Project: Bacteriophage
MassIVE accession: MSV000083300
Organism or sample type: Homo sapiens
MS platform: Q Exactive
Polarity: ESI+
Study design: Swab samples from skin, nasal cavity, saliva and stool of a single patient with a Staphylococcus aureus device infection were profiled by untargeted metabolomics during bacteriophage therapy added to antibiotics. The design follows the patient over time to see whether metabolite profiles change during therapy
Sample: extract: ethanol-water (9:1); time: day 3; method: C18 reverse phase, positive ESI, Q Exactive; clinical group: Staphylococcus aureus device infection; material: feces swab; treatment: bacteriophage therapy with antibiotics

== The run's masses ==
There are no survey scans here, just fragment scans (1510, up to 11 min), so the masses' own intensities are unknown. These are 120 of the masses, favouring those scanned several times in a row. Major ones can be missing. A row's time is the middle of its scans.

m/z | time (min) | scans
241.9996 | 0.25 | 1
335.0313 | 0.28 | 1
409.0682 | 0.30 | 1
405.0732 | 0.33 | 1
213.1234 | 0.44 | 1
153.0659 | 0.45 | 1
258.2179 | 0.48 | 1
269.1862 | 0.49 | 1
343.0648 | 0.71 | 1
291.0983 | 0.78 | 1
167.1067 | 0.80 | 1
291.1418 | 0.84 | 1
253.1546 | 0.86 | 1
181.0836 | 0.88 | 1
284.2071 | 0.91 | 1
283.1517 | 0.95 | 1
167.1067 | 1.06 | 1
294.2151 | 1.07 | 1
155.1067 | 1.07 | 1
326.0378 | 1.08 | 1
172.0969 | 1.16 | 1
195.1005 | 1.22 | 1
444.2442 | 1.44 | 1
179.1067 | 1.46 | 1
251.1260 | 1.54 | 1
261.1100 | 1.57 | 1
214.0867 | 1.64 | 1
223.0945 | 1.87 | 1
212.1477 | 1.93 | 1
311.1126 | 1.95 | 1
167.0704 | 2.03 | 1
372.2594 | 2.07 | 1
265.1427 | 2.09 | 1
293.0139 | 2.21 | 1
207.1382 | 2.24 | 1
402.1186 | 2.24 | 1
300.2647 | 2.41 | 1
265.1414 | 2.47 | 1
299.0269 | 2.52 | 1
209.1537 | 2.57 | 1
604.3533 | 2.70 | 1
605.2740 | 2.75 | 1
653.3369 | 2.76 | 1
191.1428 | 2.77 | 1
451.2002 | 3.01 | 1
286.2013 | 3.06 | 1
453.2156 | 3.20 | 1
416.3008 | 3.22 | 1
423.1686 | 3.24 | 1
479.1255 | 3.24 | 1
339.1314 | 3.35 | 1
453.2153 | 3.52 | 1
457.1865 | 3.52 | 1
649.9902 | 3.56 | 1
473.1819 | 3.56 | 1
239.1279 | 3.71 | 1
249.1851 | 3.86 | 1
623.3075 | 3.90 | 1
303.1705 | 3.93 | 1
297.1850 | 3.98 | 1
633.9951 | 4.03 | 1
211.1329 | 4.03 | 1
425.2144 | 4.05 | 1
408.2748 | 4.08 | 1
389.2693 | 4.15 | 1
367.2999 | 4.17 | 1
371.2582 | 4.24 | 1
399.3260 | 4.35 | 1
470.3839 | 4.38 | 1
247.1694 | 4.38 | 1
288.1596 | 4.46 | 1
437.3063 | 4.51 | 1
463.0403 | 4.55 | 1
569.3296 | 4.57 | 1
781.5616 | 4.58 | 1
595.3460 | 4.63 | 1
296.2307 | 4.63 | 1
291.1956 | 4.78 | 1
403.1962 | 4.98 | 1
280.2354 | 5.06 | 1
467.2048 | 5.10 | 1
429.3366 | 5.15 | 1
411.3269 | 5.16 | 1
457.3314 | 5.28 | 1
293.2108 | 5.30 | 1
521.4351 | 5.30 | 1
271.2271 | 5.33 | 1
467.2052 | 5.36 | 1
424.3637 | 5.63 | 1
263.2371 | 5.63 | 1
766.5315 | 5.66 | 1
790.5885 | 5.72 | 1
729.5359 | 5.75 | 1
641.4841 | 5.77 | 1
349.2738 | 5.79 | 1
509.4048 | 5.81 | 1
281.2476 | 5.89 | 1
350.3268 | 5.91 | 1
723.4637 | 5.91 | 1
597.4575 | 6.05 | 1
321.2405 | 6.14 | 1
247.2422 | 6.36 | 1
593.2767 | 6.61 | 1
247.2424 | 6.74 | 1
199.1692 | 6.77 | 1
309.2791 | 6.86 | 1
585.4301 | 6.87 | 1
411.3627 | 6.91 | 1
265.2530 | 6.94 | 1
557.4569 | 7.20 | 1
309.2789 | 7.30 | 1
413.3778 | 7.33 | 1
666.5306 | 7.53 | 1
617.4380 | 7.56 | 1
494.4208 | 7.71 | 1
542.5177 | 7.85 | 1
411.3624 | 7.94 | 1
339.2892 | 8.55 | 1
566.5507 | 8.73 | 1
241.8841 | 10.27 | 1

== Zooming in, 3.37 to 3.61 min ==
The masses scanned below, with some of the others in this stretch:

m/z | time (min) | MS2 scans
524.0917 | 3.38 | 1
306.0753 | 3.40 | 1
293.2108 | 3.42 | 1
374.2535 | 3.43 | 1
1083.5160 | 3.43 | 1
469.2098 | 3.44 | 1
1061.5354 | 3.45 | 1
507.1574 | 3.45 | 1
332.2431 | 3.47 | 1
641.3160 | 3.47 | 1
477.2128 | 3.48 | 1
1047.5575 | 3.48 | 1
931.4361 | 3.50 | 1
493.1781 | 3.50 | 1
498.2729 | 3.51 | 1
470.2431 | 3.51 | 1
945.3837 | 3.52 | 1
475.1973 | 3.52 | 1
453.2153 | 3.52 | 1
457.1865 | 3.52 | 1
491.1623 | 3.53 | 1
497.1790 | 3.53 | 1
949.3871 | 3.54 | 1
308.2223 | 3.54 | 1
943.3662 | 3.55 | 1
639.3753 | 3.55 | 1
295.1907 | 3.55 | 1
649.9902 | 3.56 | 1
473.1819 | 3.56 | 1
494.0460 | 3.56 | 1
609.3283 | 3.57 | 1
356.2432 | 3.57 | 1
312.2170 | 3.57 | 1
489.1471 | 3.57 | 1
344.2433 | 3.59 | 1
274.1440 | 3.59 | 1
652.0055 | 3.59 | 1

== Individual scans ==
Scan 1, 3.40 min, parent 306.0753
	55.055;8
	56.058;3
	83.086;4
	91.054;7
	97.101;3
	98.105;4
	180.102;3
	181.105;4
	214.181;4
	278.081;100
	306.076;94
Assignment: Mass differences fit CO to 278.081. Tentative formulas, best first: C10H16N3O6S+, score 0.56; C18H12NO4+, score 0.10. If right, neutral C10H15N3O6S, [M+H]+. If C10H16N3O6S+: fragments: 278.081 C9H16N3O5S+, 91.054 C7H7+, 55.055 C4H7+.

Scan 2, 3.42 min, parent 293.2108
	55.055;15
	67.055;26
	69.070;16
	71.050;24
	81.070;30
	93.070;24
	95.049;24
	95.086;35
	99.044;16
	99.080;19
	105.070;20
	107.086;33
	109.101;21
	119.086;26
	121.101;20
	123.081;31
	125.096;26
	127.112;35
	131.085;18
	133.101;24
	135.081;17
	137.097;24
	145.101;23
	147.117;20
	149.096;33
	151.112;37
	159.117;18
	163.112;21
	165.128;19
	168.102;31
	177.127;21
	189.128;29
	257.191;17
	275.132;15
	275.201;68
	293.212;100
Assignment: Ion formula C18H29O3+; adduct and structure open. Possibly formed in the source.
Annotated peaks: 293.212: precursor; 275.201: C18H27O2+ loss of H2O; 257.191: C18H25O+ loss of 2 H2O; 189.128: C13H17O+ loss of C5H12O2; 177.127: C12H17O+ loss of C6H12O2; 165.128: C11H17O+ loss of C7H12O2; 163.112: C11H15O+ loss of C7H14O2; 159.117: C12H15+ loss of C6H14O3; 151.112: C10H15O+ loss of C8H14O2; 149.096: C10H13O+ loss of C8H16O2; 147.117: C11H15+ loss of C7H14O3; 145.101: C11H13+ loss of C7H16O3; 137.097: C9H13O+ loss of C9H16O2; 135.081: C9H11O+ loss of C9H18O2; 133.101: C10H13+ loss of C8H16O3; 131.085: C10H11+ loss of C8H18O3; 127.112: C8H15O+ loss of C10H14O2; 125.096: C8H13O+ loss of C10H16O2; 123.081: C8H11O+ loss of C10H18O2; 121.101: C9H13+ loss of C9H16O3; 119.086: C9H11+ loss of C9H18O3; 109.101: C8H13+ loss of C10H16O3; 107.086: C8H11+ loss of C10H18O3; 105.070: C8H9+ loss of C10H20O3; 99.080: C6H11O+ loss of C12H18O2; 99.044: C5H7O2+ loss of C13H22O; 95.086: C7H11+ loss of C11H18O3; 95.049: C6H7O+ loss of C12H22O2; 93.070: C7H9+; 81.070: C6H9+; 71.050: C4H7O+; 69.070: C5H9+; 67.055: C5H7+; 55.055: C4H7+

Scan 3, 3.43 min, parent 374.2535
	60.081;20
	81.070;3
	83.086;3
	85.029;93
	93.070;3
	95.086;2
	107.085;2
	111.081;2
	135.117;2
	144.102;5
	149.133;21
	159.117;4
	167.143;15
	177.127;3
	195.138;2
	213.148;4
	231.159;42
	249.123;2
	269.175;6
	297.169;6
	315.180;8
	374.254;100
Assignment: [M+H]+ of CAR 12:1;O2, C19H35NO6 (rule-based lipid annotation).
Annotated peaks: 374.254: precursor; 315.180: C16H27O6+ loss of C3H9N; 297.169: C16H25O5+; 269.175: C15H25O4+ loss of C4H11NO2; 231.159: C12H23O4+ loss of C7H13NO2; 213.148: C12H21O3+ loss of C7H15NO3; 167.143: C11H19O+; 159.117: C12H15+; 149.133: C11H17+; 144.102: C7H14NO2+; 85.029: C4H5O2+; 60.081: C3H10N+

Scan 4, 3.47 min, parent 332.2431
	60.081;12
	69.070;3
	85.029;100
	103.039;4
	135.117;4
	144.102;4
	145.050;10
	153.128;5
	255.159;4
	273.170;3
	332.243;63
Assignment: CAR 10:0;O, C17H33NO5, [M+H]+; acylcarnitine by its class-specific fragments.
Annotated peaks: 332.243: precursor; 153.128: C10H17O+ loss of C7H17NO4; 145.050: C6H9O4+ loss of C11H25NO; 103.039: C4H7O3+; 85.029: C4H5O2+; 60.081: C3H10N+

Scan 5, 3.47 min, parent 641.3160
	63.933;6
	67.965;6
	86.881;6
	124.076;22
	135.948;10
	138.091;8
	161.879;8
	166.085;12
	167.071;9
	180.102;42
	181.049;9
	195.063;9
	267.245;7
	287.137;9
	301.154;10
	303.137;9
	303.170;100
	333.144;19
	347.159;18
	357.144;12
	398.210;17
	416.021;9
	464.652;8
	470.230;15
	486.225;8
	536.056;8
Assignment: Low-mass fragments fit 138.091 C8H12NO+, 124.076 C7H10NO+.

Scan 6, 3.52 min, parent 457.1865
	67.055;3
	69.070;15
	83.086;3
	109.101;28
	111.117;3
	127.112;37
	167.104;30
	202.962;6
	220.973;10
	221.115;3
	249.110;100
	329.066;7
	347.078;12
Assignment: Best ion formula, uncertain: C20H34NaO8S+. This ion alone may not settle the call.
Annotated peaks: 347.078: C12H20NaO8S+ loss of C8H14; 329.066: C12H18NaO7S+ loss of C8H16O; 249.110: C12H18NaO4+; 220.973: C4H6NaO7S+; 202.962: C4H4NaO6S+; 167.104: C8H16NaO2+; 127.112: C8H15O+; 109.101: C8H13+; 69.070: C5H9+

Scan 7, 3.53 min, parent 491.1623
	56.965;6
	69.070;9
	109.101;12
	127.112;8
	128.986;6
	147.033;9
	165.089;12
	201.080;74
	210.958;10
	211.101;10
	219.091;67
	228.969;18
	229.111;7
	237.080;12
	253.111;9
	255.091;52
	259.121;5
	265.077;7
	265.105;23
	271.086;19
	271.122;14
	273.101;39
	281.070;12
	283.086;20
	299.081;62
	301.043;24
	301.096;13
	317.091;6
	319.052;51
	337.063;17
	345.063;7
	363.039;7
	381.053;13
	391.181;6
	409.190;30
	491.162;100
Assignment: Low-mass fragments fit 127.112 C8H15O+, 109.101 C8H13+, 69.070 C5H9+.

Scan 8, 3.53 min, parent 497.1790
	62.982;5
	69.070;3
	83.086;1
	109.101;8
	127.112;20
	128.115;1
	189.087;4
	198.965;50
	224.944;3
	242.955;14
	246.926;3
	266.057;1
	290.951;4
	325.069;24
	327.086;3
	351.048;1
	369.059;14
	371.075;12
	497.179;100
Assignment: Low-mass fragments fit 127.112 C8H15O+, 109.101 C8H13+, 69.070 C5H9+.

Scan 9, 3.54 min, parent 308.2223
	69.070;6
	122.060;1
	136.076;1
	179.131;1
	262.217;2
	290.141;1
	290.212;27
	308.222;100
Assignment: C18H30NO3+; most likely C18H29NO3 as [M+H]+. No structure assigned.
Structure candidates for C18H29NO3 [M+H]+, most likely first: 1-hydroxy-12-(5-hydroxy-6-methylpyridin-2-yl)dodecan-6-one, Cc1nc(CCCCCCC(=O)CCCCCO)ccc1O: 6%; 12-(4-hydroxyanilino)dodecanoic acid, O=C(O)CCCCCCCCCCCNc1ccc(O)cc1: 4%; O=C(O)CC1(CN2CC3(CCCCC3)CC2=O)CCCCC1: 3%; other: 87%
Annotated peaks: 308.222: precursor; 290.212: C18H28NO2+ loss of H2O; 262.217: C17H28NO+ loss of CH2O2; 69.070: C5H9+

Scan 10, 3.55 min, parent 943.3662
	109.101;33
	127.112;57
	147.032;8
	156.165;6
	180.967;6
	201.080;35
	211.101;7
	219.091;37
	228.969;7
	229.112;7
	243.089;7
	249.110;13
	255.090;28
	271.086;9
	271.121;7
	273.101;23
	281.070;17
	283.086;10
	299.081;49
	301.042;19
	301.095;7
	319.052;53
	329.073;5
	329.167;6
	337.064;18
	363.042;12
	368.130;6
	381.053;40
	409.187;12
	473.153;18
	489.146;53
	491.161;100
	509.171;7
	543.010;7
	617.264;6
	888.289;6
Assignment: Low-mass fragments fit 127.112 C8H15O+, 109.101 C8H13+.

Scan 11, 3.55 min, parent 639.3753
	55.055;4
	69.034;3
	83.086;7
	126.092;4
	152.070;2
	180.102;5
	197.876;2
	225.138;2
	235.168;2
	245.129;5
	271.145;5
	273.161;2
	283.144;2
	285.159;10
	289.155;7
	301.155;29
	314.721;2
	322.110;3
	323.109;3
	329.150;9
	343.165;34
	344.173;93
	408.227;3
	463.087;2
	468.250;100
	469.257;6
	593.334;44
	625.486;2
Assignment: Best ion formula, uncertain: C35H51N4O7+. Class: Tetrapyrroles and derivatives.
Annotated peaks: 593.334: C33H45N4O6+ loss of C2H6O; 468.250: C26H34N3O5+ loss of C9H17NO2; 344.173: C19H24N2O4+•; 343.165: C19H23N2O4+; 329.150: C18H21N2O4+; 301.155: C17H21N2O3+; 289.155: C16H21N2O3+; 245.129: C14H17N2O2+; 180.102: C10H14NO2+; 126.092: C7H12NO+; 83.086: C6H11+; 55.055: C4H7+

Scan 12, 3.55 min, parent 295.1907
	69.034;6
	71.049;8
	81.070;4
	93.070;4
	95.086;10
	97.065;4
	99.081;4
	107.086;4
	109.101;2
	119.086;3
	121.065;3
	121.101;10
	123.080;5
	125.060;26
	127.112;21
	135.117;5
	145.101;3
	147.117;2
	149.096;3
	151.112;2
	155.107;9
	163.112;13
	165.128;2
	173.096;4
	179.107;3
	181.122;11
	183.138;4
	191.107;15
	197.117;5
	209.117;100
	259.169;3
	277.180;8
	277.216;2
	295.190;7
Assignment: C17H27O4+; most likely C17H26O4 as [M+H]+. No structure assigned.
Annotated peaks: 295.190: precursor; 277.180: C17H25O3+ loss of H2O; 209.117: C12H17O3+ loss of C5H10O; 197.117: C11H17O3+ loss of C6H10O; 191.107: C12H15O2+ loss of C5H12O2; 181.122: C11H17O2+ loss of C6H10O2; 163.112: C11H15O+ loss of C6H12O3; 155.107: C9H15O2+ loss of C8H12O2; 135.117: C10H15+ loss of C7H12O4; 127.112: C8H15O+ loss of C9H12O3; 125.060: C7H9O2+ loss of C10H18O2; 123.080: C8H11O+ loss of C9H16O3; 121.101: C9H13+ loss of C8H14O4; 99.081: C6H11O+ loss of C11H16O3; 97.065: C6H9O+ loss of C11H18O3; 95.086: C7H11+; 93.070: C7H9+; 71.049: C4H7O+; 69.034: C4H5O+

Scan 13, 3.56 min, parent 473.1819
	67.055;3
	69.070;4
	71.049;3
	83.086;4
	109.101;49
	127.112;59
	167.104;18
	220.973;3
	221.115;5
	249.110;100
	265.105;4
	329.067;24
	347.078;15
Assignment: C20H34NaO9S+; most likely C20H34O9S as [M+Na]+. No structure assigned.
Structure candidates for C20H34O9S [M+Na]+, most likely first: 1,4-bis(2-acetylhexoxy)-1,4-dioxobutane-2-sulfonic acid, CCCCC(COC(=O)CC(C(=O)OCC(CCCC)C(C)=O)S(=O)(=O)O)C(C)=O: 11%; 1,4-bis(2-ethylhexanoyloxy)-1,4-dioxobutane-2-sulfonic acid, CCCCC(CC)C(=O)OC(=O)CC(C(=O)OC(=O)C(CC)CCCC)S(=O)(=O)O: 6%; CCCCCCCC(=O)OC(=O)CC(C(=O)OC(=O)CCCCCCC)S(=O)(=O)O (in silico): 3%; other: 80%
Annotated peaks: 347.078: C12H20NaO8S+ loss of C8H14O; 329.067: C12H18NaO7S+ loss of C8H16O2; 249.110: C12H18NaO4+; 221.115: C11H18NaO3+; 167.104: C8H16NaO2+; 127.112: C8H15O+; 109.101: C8H13+

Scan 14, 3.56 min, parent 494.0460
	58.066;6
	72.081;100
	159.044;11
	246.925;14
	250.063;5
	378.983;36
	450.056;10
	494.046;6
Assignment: Low-mass fragments fit 72.081 C4H10N+. Tentative formulas, best first: C18H18NNaO12P+, score 0.40.

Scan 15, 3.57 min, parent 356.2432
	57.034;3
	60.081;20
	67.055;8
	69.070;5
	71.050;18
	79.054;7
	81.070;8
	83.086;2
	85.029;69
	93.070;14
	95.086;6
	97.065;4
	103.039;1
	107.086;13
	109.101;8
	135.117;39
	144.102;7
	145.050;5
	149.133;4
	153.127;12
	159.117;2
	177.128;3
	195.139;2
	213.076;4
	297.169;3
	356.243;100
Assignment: Lipid: CAR 12:2;O (C19H33NO5, [M+H]+).
Annotated peaks: 356.243: precursor; 297.169: C16H25O5+ loss of C3H9N; 213.076: C10H13O5+ loss of C9H21N; 153.127: C10H17O+; 149.133: C11H17+; 145.050: C6H9O4+; 144.102: C7H14NO2+; 135.117: C10H15+; 109.101: C8H13+; 107.086: C8H11+; 97.065: C6H9O+; 95.086: C7H11+; 93.070: C7H9+; 85.029: C4H5O2+; 81.070: C6H9+; 79.054: C6H7+; 71.050: C4H7O+; 69.070: C5H9+; 67.055: C5H7+; 60.081: C3H10N+; 57.034: C3H5O+

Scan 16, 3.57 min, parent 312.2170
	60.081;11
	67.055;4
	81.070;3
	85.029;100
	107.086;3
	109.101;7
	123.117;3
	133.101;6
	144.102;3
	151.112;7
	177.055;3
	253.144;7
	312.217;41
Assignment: Lipid: CAR 10:2 (C17H29NO4, [M+H]+).
Annotated peaks: 312.217: precursor; 253.144: C14H21O4+ loss of C3H9N; 151.112: C10H15O+ loss of C7H15NO3; 133.101: C10H13+ loss of C7H17NO4; 109.101: C8H13+; 85.029: C4H5O2+; 67.055: C5H7+; 60.081: C3H10N+

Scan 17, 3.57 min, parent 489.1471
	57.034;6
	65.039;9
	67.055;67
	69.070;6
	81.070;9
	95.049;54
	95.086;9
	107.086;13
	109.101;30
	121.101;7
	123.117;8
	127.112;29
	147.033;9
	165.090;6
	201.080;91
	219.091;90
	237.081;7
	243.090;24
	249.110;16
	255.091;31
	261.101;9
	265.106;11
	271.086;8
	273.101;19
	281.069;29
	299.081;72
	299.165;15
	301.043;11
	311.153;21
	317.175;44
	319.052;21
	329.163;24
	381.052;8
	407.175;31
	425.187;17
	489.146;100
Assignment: Low-mass fragments fit 127.112 C8H15O+, 123.117 C9H15+, 121.101 C9H13+, 109.101 C8H13+, 107.086 C8H11+, 95.086 C7H11+, 95.049 C6H7O+, 81.070 C6H9+, 69.070 C5H9+, 67.055 C5H7+, 65.039 C5H5+, 57.034 C3H5O+.

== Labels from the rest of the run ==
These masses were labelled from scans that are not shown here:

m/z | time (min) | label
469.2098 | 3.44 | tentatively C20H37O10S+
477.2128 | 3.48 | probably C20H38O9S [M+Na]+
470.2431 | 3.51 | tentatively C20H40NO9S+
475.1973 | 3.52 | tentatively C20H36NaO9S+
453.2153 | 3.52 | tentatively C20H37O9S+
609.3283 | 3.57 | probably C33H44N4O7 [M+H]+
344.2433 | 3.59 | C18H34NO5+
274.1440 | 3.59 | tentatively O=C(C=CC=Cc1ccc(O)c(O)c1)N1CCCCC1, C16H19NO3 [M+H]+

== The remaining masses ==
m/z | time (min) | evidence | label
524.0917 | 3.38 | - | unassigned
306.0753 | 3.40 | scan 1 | unassigned
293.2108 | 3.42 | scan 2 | C18H29O3+
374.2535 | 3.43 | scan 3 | CAR 12:1;O2, C19H35NO6 [M+H]+
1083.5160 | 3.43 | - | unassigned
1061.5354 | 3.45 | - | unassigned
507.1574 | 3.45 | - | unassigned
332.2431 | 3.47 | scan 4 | CAR 10:0;O, C17H33NO5 [M+H]+
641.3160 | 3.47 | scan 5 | unassigned
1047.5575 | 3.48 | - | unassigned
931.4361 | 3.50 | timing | probably [2M+Na]+ of the molecule that gives 477.2128 (C20H38O9S)
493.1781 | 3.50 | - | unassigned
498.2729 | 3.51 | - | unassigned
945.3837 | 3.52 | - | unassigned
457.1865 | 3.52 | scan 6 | tentatively C20H34NaO8S+
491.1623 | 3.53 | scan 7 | unassigned
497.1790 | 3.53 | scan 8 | unassigned
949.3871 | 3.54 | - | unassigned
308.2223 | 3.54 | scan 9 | probably C18H29NO3 [M+H]+
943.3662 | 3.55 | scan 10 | unassigned
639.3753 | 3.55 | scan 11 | tentatively C35H51N4O7+
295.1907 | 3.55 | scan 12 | probably C17H26O4 [M+H]+
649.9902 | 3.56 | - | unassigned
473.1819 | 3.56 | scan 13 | probably C20H34O9S [M+Na]+
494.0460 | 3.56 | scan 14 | unassigned
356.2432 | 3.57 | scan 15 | CAR 12:2;O, C19H33NO5 [M+H]+
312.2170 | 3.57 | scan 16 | CAR 10:2, C17H29NO4 [M+H]+
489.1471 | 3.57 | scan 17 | unassigned
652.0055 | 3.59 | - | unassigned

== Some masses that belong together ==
- At 3.48 min, 2 masses probably come from one molecule, C20H38O9S: 477.2128 [M+Na]+ and 931.4361 [2M+Na]+.